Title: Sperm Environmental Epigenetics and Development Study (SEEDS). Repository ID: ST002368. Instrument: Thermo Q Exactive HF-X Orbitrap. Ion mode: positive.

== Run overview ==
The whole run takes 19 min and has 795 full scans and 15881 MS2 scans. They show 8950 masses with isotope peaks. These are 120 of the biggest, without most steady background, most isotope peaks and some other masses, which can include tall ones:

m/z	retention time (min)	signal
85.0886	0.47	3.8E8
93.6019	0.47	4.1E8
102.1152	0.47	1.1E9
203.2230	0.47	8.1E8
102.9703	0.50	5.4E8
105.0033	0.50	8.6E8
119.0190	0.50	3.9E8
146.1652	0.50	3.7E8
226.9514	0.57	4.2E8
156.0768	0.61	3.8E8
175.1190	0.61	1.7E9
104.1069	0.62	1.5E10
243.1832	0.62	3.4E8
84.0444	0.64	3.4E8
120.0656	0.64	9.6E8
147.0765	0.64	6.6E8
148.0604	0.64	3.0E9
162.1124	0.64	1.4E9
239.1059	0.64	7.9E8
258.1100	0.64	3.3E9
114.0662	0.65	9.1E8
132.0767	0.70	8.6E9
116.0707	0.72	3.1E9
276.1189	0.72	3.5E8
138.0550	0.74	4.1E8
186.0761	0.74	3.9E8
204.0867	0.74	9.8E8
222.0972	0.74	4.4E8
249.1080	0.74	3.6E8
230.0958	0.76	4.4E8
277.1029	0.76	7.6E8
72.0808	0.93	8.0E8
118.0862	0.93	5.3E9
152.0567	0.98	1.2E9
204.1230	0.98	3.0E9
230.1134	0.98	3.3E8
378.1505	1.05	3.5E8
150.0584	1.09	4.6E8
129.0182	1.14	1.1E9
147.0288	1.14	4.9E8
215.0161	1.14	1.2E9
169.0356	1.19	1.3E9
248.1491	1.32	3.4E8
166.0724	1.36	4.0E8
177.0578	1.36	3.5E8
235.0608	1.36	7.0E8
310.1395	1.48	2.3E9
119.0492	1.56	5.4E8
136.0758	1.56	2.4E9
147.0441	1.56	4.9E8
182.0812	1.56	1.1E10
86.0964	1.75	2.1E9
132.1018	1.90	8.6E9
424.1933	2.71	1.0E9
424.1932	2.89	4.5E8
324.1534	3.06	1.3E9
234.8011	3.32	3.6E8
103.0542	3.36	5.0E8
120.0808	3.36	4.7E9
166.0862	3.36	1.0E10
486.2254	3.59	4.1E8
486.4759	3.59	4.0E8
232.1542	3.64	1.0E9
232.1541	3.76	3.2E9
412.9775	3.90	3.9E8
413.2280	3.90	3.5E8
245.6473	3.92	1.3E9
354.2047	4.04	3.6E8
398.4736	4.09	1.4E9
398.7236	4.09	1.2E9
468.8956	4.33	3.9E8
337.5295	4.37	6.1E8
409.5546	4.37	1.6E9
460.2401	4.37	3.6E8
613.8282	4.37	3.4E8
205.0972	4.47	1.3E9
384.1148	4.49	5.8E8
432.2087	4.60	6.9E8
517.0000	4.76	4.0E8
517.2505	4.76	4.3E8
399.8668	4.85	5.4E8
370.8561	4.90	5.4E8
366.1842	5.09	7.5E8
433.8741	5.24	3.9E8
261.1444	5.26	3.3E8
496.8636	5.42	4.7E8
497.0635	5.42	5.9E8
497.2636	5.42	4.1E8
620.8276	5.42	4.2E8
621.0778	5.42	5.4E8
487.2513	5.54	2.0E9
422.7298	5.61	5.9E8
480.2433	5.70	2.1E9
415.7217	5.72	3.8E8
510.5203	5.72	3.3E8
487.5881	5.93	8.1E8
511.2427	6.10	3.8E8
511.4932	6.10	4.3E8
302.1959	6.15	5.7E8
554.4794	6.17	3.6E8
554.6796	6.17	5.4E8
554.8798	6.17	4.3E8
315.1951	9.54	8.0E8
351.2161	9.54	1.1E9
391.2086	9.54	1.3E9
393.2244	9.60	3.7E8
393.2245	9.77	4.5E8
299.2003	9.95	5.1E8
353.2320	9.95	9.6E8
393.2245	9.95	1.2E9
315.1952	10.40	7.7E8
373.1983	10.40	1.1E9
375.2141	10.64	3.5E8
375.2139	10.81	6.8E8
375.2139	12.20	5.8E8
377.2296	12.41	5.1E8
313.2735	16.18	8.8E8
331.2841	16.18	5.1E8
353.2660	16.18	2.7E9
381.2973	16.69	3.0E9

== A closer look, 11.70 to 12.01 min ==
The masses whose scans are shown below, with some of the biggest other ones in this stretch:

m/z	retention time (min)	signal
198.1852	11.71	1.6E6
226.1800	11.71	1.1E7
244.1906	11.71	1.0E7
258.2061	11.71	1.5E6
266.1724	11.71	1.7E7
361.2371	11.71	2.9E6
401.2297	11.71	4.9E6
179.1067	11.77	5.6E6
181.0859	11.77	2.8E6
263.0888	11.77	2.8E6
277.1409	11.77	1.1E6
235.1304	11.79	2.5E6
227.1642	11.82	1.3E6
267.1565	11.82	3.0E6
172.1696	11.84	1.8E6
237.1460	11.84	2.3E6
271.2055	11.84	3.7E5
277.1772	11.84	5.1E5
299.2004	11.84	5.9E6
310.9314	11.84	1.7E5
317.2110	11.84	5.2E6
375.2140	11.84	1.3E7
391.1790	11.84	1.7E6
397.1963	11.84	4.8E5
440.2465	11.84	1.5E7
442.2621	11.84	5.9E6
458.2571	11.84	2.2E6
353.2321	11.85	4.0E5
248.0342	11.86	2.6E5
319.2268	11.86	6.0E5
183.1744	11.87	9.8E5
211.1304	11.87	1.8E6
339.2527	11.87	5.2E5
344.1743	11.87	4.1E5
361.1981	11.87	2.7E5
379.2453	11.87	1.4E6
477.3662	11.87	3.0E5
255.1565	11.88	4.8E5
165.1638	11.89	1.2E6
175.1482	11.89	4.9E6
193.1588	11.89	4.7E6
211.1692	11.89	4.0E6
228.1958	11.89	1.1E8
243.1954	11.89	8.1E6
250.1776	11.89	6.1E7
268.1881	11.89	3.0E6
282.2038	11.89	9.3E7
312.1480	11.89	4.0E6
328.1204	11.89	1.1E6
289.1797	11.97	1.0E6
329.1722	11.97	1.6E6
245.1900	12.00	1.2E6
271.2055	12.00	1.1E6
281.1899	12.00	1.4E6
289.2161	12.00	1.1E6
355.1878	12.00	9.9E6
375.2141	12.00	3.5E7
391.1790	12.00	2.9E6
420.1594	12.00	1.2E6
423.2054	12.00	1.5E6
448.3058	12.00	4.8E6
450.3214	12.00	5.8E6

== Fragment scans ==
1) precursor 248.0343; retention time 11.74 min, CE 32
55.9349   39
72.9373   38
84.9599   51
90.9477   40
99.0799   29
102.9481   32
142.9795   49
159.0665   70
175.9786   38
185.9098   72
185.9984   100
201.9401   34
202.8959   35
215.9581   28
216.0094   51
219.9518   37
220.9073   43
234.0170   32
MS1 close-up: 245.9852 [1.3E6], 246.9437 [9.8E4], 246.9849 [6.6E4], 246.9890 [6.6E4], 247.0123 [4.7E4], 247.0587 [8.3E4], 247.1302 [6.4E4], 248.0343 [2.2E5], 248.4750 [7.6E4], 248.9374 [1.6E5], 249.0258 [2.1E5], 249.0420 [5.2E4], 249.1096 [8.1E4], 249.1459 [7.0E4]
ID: Likely inorganic or metal-containing ion. Confidence 0.80.

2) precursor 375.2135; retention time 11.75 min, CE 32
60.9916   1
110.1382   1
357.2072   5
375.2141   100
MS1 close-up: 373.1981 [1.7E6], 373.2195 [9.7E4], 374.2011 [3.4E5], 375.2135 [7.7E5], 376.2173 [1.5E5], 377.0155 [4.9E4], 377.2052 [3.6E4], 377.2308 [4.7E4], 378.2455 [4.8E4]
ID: Tentative composition C20H32NaO5+.

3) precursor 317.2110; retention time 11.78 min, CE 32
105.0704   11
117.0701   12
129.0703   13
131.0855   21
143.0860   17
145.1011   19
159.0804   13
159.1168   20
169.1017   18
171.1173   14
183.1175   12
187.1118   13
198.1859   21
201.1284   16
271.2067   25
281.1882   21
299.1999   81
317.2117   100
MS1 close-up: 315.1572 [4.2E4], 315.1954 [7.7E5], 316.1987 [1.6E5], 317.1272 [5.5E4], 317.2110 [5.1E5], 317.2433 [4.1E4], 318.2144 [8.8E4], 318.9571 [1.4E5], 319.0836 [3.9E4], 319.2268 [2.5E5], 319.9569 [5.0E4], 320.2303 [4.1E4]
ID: The ion is C20H29O3+. Confidence 1.00.
Fragment ions: m/z 105.0704 C8H9+; m/z 117.0701 C9H9+; m/z 129.0703 C10H9+ loss of C10H20O3; m/z 131.0855 C10H11+ loss of C10H18O3; m/z 143.0860 C11H11+ loss of C9H18O3; m/z 145.1011 C11H13+ loss of C9H16O3; m/z 159.0804 C11H11O+ loss of C9H18O2; m/z 159.1168 C12H15+ loss of C8H14O3; m/z 169.1017 C13H13+ loss of C7H16O3; m/z 171.1173 C13H15+ loss of C7H14O3; m/z 183.1175 C14H15+ loss of C6H14O3; m/z 187.1118 C13H15O+ loss of C7H14O2; m/z 201.1284 C14H17O+ loss of C6H12O2; m/z 271.2067 C19H27O+ loss of CH2O2; m/z 299.1999 C20H27O2+ loss of H2O; m/z 317.2117 C20H29O3+ (precursor)

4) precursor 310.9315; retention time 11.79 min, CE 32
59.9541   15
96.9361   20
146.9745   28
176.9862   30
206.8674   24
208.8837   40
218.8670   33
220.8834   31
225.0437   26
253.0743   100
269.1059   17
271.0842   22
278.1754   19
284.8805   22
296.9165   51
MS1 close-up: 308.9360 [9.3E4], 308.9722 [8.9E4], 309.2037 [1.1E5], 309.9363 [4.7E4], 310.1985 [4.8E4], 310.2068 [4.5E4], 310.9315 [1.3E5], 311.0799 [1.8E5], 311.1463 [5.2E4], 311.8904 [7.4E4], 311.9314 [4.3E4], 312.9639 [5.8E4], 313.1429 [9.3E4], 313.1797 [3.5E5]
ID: Likely inorganic or metal-containing ion. Confidence 0.65. The spectrum may be mixed.

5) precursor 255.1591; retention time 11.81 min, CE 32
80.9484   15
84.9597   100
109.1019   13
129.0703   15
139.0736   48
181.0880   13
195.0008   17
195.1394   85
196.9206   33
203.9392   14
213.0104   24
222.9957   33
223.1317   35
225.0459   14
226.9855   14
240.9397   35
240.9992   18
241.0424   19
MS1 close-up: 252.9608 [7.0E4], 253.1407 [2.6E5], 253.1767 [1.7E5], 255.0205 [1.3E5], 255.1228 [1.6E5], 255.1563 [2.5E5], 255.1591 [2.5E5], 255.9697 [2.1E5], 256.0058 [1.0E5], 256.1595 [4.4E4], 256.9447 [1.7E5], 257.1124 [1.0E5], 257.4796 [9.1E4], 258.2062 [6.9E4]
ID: The ion is C14H23O4+. A better scan would help confirm this. Much of the strong signal is not assigned to this ion. The spectrum may be mixed.

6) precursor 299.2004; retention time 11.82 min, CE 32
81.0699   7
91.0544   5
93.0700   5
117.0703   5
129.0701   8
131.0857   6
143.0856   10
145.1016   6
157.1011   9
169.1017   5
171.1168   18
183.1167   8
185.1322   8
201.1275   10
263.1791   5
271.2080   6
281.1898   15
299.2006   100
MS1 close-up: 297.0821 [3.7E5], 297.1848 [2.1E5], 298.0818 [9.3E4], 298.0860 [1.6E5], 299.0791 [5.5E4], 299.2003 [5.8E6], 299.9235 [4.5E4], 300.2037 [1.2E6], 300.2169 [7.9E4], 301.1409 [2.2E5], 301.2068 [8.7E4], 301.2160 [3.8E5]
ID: The ion is C20H27O2+. Confidence 1.00.
Fragment ions: m/z 81.0699 C6H9+; m/z 91.0544 C7H7+; m/z 93.0700 C7H9+; m/z 117.0703 C9H9+ loss of C11H18O2; m/z 129.0701 C10H9+ loss of C10H18O2; m/z 131.0857 C10H11+ loss of C10H16O2; m/z 143.0856 C11H11+ loss of C9H16O2; m/z 145.1016 C11H13+ loss of C9H14O2; m/z 157.1011 C12H13+ loss of C8H14O2; m/z 169.1017 C13H13+ loss of C7H14O2; m/z 171.1168 C13H15+ loss of C7H12O2; m/z 183.1167 C14H15+ loss of C6H12O2; m/z 185.1322 C14H17+ loss of C6H10O2; m/z 201.1275 C14H17O+ loss of C6H10O; m/z 263.1791 C20H23+ loss of 2 H2O; m/z 281.1898 C20H25O+ loss of H2O; m/z 299.2006 C20H27O2+ (precursor)

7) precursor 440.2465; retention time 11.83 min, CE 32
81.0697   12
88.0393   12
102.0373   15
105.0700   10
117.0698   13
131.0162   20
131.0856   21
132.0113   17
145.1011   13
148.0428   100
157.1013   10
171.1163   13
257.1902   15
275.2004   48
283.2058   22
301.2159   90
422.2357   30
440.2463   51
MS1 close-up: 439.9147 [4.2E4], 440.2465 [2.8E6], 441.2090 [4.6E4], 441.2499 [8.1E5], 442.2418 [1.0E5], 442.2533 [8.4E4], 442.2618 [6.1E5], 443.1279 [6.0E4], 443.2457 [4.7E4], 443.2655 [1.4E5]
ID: The ion is C23H38NO5S+. Confidence 0.99.
Fragment ions: m/z 81.0697 C6H9+; m/z 88.0393 C3H6NO2+; m/z 102.0373 C4H8NS+; m/z 105.0700 C8H9+; m/z 117.0698 C9H9+; m/z 131.0162 C5H7O2S+; m/z 131.0856 C10H11+; m/z 132.0113 C4H6NO2S+; m/z 145.1011 C11H13+; m/z 148.0428 C5H10NO2S+; m/z 157.1013 C12H13+; m/z 171.1163 C13H15+; m/z 257.1902 C18H25O+ loss of C5H13NO4S; m/z 275.2004 C18H27O2+ loss of C5H11NO3S; m/z 283.2058 C20H27O+; m/z 301.2159 C20H29O2+ loss of C3H9NO3S; m/z 422.2357 C23H36NO4S+ loss of H2O; m/z 440.2463 C23H38NO5S+ (precursor)

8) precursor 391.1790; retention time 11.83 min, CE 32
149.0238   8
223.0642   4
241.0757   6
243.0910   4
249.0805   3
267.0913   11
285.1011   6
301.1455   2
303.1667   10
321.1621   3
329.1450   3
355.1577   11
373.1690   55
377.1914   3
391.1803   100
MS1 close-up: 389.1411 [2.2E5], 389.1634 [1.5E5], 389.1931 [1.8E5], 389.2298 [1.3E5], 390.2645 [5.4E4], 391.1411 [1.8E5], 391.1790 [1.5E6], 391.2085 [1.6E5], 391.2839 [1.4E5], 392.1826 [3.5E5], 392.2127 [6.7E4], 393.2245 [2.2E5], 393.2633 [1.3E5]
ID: Mass differences fit H2O to 373.1690, 2 H2O to 355.1577.

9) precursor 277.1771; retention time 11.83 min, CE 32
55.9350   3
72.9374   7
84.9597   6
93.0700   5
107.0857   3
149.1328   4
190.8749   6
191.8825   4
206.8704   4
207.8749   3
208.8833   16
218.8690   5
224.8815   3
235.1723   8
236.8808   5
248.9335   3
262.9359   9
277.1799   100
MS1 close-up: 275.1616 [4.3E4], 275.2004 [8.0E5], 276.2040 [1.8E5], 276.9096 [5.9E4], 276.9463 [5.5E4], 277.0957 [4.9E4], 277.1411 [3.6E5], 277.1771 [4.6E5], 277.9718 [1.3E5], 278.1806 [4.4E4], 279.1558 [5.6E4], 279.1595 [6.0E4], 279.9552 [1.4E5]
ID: Likely inorganic or metal-containing ion. A better scan would help confirm this. Confidence 0.78. The spectrum may be mixed.

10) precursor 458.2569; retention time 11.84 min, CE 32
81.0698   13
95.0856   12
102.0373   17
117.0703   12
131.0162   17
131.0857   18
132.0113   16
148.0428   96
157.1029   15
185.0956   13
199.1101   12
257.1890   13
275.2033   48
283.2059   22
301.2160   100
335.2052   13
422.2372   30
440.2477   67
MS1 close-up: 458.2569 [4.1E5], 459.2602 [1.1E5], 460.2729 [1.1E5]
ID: Likely formula C23H39NO6S ([M+H]+, ion C23H40NO6S+). Confidence 0.86.
Possible structures for C23H39NO6S [M+H]+ (probability): eLTB3, CCCCCC=CCC(O)CC=CC=CC(SCC(N)C(=O)O)C(O)CCCC(=O)O 0.10; not listed 0.90
Fragment ions: m/z 81.0698 C6H9+; m/z 95.0856 C7H11+; m/z 102.0373 C4H8NS+; m/z 117.0703 C9H9+; m/z 131.0162 C5H7O2S+; m/z 131.0857 C10H11+; m/z 132.0113 C4H6NO2S+; m/z 148.0428 C5H10NO2S+; m/z 185.0956 C13H13O+; m/z 275.2033 C15H31O2S+ loss of C8H9NO4; m/z 283.2059 C20H27O+; m/z 301.2160 C20H29O2+; m/z 335.2052 C20H31O2S+ loss of C3H9NO4; m/z 422.2372 C23H36NO4S+ loss of 2 H2O; m/z 440.2477 C23H38NO5S+ loss of H2O

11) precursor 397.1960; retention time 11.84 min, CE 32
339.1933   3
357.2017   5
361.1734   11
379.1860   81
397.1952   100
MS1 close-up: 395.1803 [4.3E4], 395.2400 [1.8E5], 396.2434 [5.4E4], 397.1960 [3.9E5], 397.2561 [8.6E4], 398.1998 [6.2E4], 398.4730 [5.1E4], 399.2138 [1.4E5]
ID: Mass differences fit H2O to 379.1860.

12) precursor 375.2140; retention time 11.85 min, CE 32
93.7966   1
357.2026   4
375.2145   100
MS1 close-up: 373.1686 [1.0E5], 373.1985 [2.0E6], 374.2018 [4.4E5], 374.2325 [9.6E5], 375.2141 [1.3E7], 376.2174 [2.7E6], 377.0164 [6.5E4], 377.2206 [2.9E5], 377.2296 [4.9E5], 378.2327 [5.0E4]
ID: The ion is C20H32NaO5+. A better scan would help confirm this. Confidence 0.97.
Possible structures for C20H32O5 [M+Na]+ (probability): PGI2, CCCCCC(O)C=CC1C(O)CC2OC(=CCCCC(=O)O)CC21 0.14; Prostaglandin E2, CCCCCC(O)C=CC1C(O)CC(=O)C1CC=CCCCC(=O)O 0.07; not listed 0.79
Fragment ions: m/z 357.2026 C20H30NaO4+ loss of H2O; m/z 375.2145 C20H32NaO5+ (precursor)

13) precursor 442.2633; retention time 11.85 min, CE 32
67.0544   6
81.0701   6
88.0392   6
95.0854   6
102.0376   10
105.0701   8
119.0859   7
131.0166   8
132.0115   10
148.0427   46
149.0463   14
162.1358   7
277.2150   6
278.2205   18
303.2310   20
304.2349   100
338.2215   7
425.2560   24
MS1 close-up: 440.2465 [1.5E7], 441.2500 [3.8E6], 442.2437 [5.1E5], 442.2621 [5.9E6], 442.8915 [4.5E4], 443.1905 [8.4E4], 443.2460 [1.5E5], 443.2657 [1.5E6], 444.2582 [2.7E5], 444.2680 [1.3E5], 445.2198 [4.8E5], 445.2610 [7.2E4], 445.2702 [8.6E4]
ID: The ion is C23H40NO5S+. A better scan would help confirm this. Much of the strong signal is not assigned to this ion.

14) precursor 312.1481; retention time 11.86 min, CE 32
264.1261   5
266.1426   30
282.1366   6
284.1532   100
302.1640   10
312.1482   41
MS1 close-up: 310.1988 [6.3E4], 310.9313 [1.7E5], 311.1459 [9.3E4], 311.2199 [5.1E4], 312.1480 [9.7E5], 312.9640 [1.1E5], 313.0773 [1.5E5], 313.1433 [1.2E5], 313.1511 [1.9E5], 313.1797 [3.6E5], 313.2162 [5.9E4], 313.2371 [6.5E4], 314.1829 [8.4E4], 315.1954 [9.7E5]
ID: Likely calcium adduct ion: CaC14H26NO4+. Confidence 0.62.

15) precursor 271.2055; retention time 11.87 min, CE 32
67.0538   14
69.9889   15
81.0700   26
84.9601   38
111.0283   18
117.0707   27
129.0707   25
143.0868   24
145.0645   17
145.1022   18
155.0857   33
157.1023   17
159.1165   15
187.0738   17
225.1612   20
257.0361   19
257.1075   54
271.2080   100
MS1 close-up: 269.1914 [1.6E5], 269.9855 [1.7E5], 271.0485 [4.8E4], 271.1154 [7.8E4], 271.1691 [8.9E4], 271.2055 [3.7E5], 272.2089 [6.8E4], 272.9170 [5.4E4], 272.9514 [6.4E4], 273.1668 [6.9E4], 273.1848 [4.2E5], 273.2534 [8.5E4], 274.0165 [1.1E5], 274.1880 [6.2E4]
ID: Low-mass fragments fit 159.1165 C12H15+, 155.0857 C12H11+, 81.0700 C6H9+, 67.0538 C5H7+.

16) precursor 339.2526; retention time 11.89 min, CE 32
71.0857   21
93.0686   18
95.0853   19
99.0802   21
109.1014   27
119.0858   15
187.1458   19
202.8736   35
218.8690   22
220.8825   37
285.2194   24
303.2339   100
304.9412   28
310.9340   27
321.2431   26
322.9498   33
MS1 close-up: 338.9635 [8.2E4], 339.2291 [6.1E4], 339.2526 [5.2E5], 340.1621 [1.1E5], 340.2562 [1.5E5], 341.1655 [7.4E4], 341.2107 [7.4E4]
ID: The ion is C20H35O4+.

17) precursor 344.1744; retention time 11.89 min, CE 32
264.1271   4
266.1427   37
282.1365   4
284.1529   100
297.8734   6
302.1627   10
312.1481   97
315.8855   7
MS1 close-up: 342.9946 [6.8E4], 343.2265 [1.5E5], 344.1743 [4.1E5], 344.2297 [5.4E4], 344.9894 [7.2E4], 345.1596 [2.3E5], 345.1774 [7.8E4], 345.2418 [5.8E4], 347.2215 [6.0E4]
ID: Mass differences fit CH4O to 312.1481, C2H4O2 to 284.1529.

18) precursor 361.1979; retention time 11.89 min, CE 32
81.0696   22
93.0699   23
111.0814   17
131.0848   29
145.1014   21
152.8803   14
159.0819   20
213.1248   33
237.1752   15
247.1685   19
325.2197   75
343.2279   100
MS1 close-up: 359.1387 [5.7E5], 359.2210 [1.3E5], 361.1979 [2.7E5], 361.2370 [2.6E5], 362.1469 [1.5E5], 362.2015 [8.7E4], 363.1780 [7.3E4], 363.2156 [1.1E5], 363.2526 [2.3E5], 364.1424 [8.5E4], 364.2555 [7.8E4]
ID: Tentative composition C19H30NaO5+. A better scan would help confirm this.

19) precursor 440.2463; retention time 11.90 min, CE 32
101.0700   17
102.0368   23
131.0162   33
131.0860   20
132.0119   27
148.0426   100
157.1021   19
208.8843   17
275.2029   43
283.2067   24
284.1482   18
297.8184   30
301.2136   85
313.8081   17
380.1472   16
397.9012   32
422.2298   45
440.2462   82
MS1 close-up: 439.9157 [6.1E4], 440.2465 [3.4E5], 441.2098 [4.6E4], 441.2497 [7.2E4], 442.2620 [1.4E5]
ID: Comes out with scan 10, and together they fit one molecule, C23H39NO6S, as [M+H]+ there and [M+H-H2O]+ here. That would make the ion C23H38NO5S+.

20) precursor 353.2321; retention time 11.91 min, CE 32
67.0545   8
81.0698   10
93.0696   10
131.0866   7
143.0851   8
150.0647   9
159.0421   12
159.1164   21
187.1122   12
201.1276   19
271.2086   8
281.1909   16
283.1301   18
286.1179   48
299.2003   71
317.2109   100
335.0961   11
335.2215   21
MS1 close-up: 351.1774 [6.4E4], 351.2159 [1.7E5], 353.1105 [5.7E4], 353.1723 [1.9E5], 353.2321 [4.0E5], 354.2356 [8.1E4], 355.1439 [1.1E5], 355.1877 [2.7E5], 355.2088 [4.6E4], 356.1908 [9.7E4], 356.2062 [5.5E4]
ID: Likely formula C20H32O5 ([M+H]+, ion C20H33O5+). Confidence 0.71.
Possible structures for C20H32O5 [M+H]+ (probability): 15-keto Prostaglandin E1, CCCCCC(=O)C=CC1C(O)CC(=O)C1CCCCCCC(=O)O 0.15; 20-hydroxy prostaglandin A1, O=C(O)CCCCCCC1C(=O)C=CC1C=CC(O)CCCCCO 0.08; not listed 0.77
Fragment ions: m/z 67.0545 C5H7+; m/z 81.0698 C6H9+; m/z 93.0696 C7H9+; m/z 143.0851 C11H11+; m/z 159.1164 C12H15+ loss of C8H18O5; m/z 187.1122 C13H15O+; m/z 281.1909 C20H25O+; m/z 299.2003 C20H27O2+ loss of 3 H2O; m/z 317.2109 C20H29O3+ loss of 2 H2O; m/z 335.2215 C20H31O4+ loss of H2O

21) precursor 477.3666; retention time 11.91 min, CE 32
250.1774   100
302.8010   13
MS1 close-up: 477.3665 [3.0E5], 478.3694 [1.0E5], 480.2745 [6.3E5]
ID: Likely formula C13H25NO2 ([2M+Na]+, ion C26H50N2NaO4+). Confidence 0.89. Class: Fatty Acyls. This ion alone may not settle the call.
Fragment ions: m/z 250.1774 C13H25NNaO2+

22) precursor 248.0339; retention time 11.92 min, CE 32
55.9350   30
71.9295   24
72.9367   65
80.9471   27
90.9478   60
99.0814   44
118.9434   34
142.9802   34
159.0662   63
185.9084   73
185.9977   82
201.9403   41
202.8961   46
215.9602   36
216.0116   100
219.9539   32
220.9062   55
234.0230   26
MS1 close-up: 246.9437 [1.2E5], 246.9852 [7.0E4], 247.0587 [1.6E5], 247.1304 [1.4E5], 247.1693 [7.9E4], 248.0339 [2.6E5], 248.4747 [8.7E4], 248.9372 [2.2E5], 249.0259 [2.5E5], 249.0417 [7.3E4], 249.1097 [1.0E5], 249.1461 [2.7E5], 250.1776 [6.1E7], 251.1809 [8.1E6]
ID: Likely inorganic or metal-containing ion. Confidence 0.80.

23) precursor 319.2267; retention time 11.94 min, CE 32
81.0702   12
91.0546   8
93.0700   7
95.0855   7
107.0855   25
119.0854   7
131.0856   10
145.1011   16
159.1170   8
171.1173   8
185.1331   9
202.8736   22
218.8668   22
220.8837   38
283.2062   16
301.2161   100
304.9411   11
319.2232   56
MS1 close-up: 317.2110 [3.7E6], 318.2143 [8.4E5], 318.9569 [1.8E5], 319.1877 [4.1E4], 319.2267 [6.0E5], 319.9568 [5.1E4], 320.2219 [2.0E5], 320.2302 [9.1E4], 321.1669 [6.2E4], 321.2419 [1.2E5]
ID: Mass differences fit H2O to 301.2161, 2 H2O to 283.2062. Low-mass fragments fit 171.1173 C13H15+, 159.1170 C12H15+, 145.1011 C11H13+, 131.0856 C10H11+, 119.0854 C9H11+, 107.0855 C8H11+, 95.0855 C7H11+, 93.0700 C7H9+, 91.0546 C7H7+, 81.0702 C6H9+.

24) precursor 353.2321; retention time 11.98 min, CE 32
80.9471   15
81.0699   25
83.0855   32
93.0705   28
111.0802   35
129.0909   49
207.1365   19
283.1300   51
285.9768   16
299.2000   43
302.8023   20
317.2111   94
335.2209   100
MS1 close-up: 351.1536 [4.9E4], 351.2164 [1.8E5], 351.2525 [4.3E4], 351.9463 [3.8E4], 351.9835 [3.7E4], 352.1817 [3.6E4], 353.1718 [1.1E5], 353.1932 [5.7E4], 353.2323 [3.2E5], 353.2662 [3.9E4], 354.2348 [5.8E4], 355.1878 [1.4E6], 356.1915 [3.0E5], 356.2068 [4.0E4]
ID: The ion is C20H33O5+. Confidence 1.00.
Fragment ions: m/z 81.0699 C6H9+; m/z 83.0855 C6H11+; m/z 93.0705 C7H9+; m/z 111.0802 C7H11O+; m/z 129.0909 C7H13O2+; m/z 299.2000 C20H27O2+ loss of 3 H2O; m/z 317.2111 C20H29O3+ loss of 2 H2O; m/z 335.2209 C20H31O4+ loss of H2O

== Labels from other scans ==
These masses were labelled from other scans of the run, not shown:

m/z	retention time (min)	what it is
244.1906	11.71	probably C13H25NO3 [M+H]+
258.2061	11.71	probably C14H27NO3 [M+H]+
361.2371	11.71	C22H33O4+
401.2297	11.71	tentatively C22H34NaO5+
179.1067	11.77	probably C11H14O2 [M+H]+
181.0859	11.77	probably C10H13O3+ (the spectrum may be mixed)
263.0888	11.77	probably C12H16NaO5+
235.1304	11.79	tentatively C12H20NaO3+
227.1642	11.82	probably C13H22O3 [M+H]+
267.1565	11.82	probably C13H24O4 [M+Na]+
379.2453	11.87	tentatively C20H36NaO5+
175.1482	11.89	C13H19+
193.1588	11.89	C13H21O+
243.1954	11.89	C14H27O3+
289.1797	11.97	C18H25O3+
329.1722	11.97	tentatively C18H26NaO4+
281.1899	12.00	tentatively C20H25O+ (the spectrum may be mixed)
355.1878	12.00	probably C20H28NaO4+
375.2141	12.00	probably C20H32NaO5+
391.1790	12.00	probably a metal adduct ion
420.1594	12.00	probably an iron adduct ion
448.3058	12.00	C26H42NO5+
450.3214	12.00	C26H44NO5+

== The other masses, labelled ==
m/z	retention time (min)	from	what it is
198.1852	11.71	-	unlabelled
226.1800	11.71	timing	probably [M+H-H2O]+ of the molecule that gives 244.1906 (C13H25NO3)
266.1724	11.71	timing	probably [M+Na]+ of the molecule that gives 244.1906 (C13H25NO3)
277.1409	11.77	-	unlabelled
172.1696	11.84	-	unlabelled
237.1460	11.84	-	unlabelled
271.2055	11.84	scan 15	unlabelled
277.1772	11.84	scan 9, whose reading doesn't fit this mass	unlabelled
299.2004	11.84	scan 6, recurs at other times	C20H27O2+ (perhaps background, or a peak's tail)
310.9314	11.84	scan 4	probably an inorganic or metal-containing ion
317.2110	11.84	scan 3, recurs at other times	C20H29O3+ (perhaps background, or a peak's tail)
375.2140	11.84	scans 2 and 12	tentatively C20H32NaO5+
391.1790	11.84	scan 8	unlabelled
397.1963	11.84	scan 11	unlabelled
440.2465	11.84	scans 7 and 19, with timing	probably [M+H-H2O]+ of the molecule that gives 458.2571 (C23H39NO6S)
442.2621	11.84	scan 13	probably C23H40NO5S+ (the spectrum may be mixed)
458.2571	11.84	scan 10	probably C23H39NO6S [M+H]+
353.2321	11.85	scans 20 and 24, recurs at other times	probably C20H32O5 [M+H]+ (perhaps background, or a peak's tail)
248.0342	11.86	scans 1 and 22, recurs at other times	probably an inorganic or metal-containing ion (perhaps background, or a peak's tail)
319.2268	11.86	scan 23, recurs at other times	unlabelled (perhaps background, or a peak's tail)
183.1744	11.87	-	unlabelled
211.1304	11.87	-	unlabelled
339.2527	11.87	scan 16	probably C20H35O4+
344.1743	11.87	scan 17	unlabelled
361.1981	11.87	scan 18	tentatively C19H30NaO5+
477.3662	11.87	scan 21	probably C13H25NO2 [2M+Na]+
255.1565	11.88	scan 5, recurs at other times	probably C14H23O4+ (the spectrum may be mixed) (perhaps background, or a peak's tail)
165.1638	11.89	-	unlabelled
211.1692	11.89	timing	probably [M+H-NH3]+ of the molecule that gives 477.3662 (C13H25NO2)
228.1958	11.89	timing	probably [M+H]+ of the molecule that gives 477.3662 (C13H25NO2)
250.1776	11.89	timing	probably [M+Na]+ of the molecule that gives 477.3662 (C13H25NO2)
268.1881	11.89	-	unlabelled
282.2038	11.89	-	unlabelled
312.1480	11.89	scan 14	probably a calcium adduct ion
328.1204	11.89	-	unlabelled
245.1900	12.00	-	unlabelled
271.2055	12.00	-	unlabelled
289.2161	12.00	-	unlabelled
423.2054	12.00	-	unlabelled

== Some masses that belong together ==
- At 11.71 min, 3 masses probably come from one molecule, C13H25NO3: 244.1906 [M+H]+, 266.1724 [M+Na]+ and 226.1800 [M+H-H2O]+.
- At 11.84 min, 2 masses probably come from one molecule, C23H39NO6S: 458.2571 [M+H]+ and 440.2465 [M+H-H2O]+.
- At 11.87 min, 4 masses probably come from one molecule, C13H25NO2: 477.3662 [2M+Na]+, 228.1958 [M+H]+, 250.1776 [M+Na]+ and 211.1692 [M+H-NH3]+.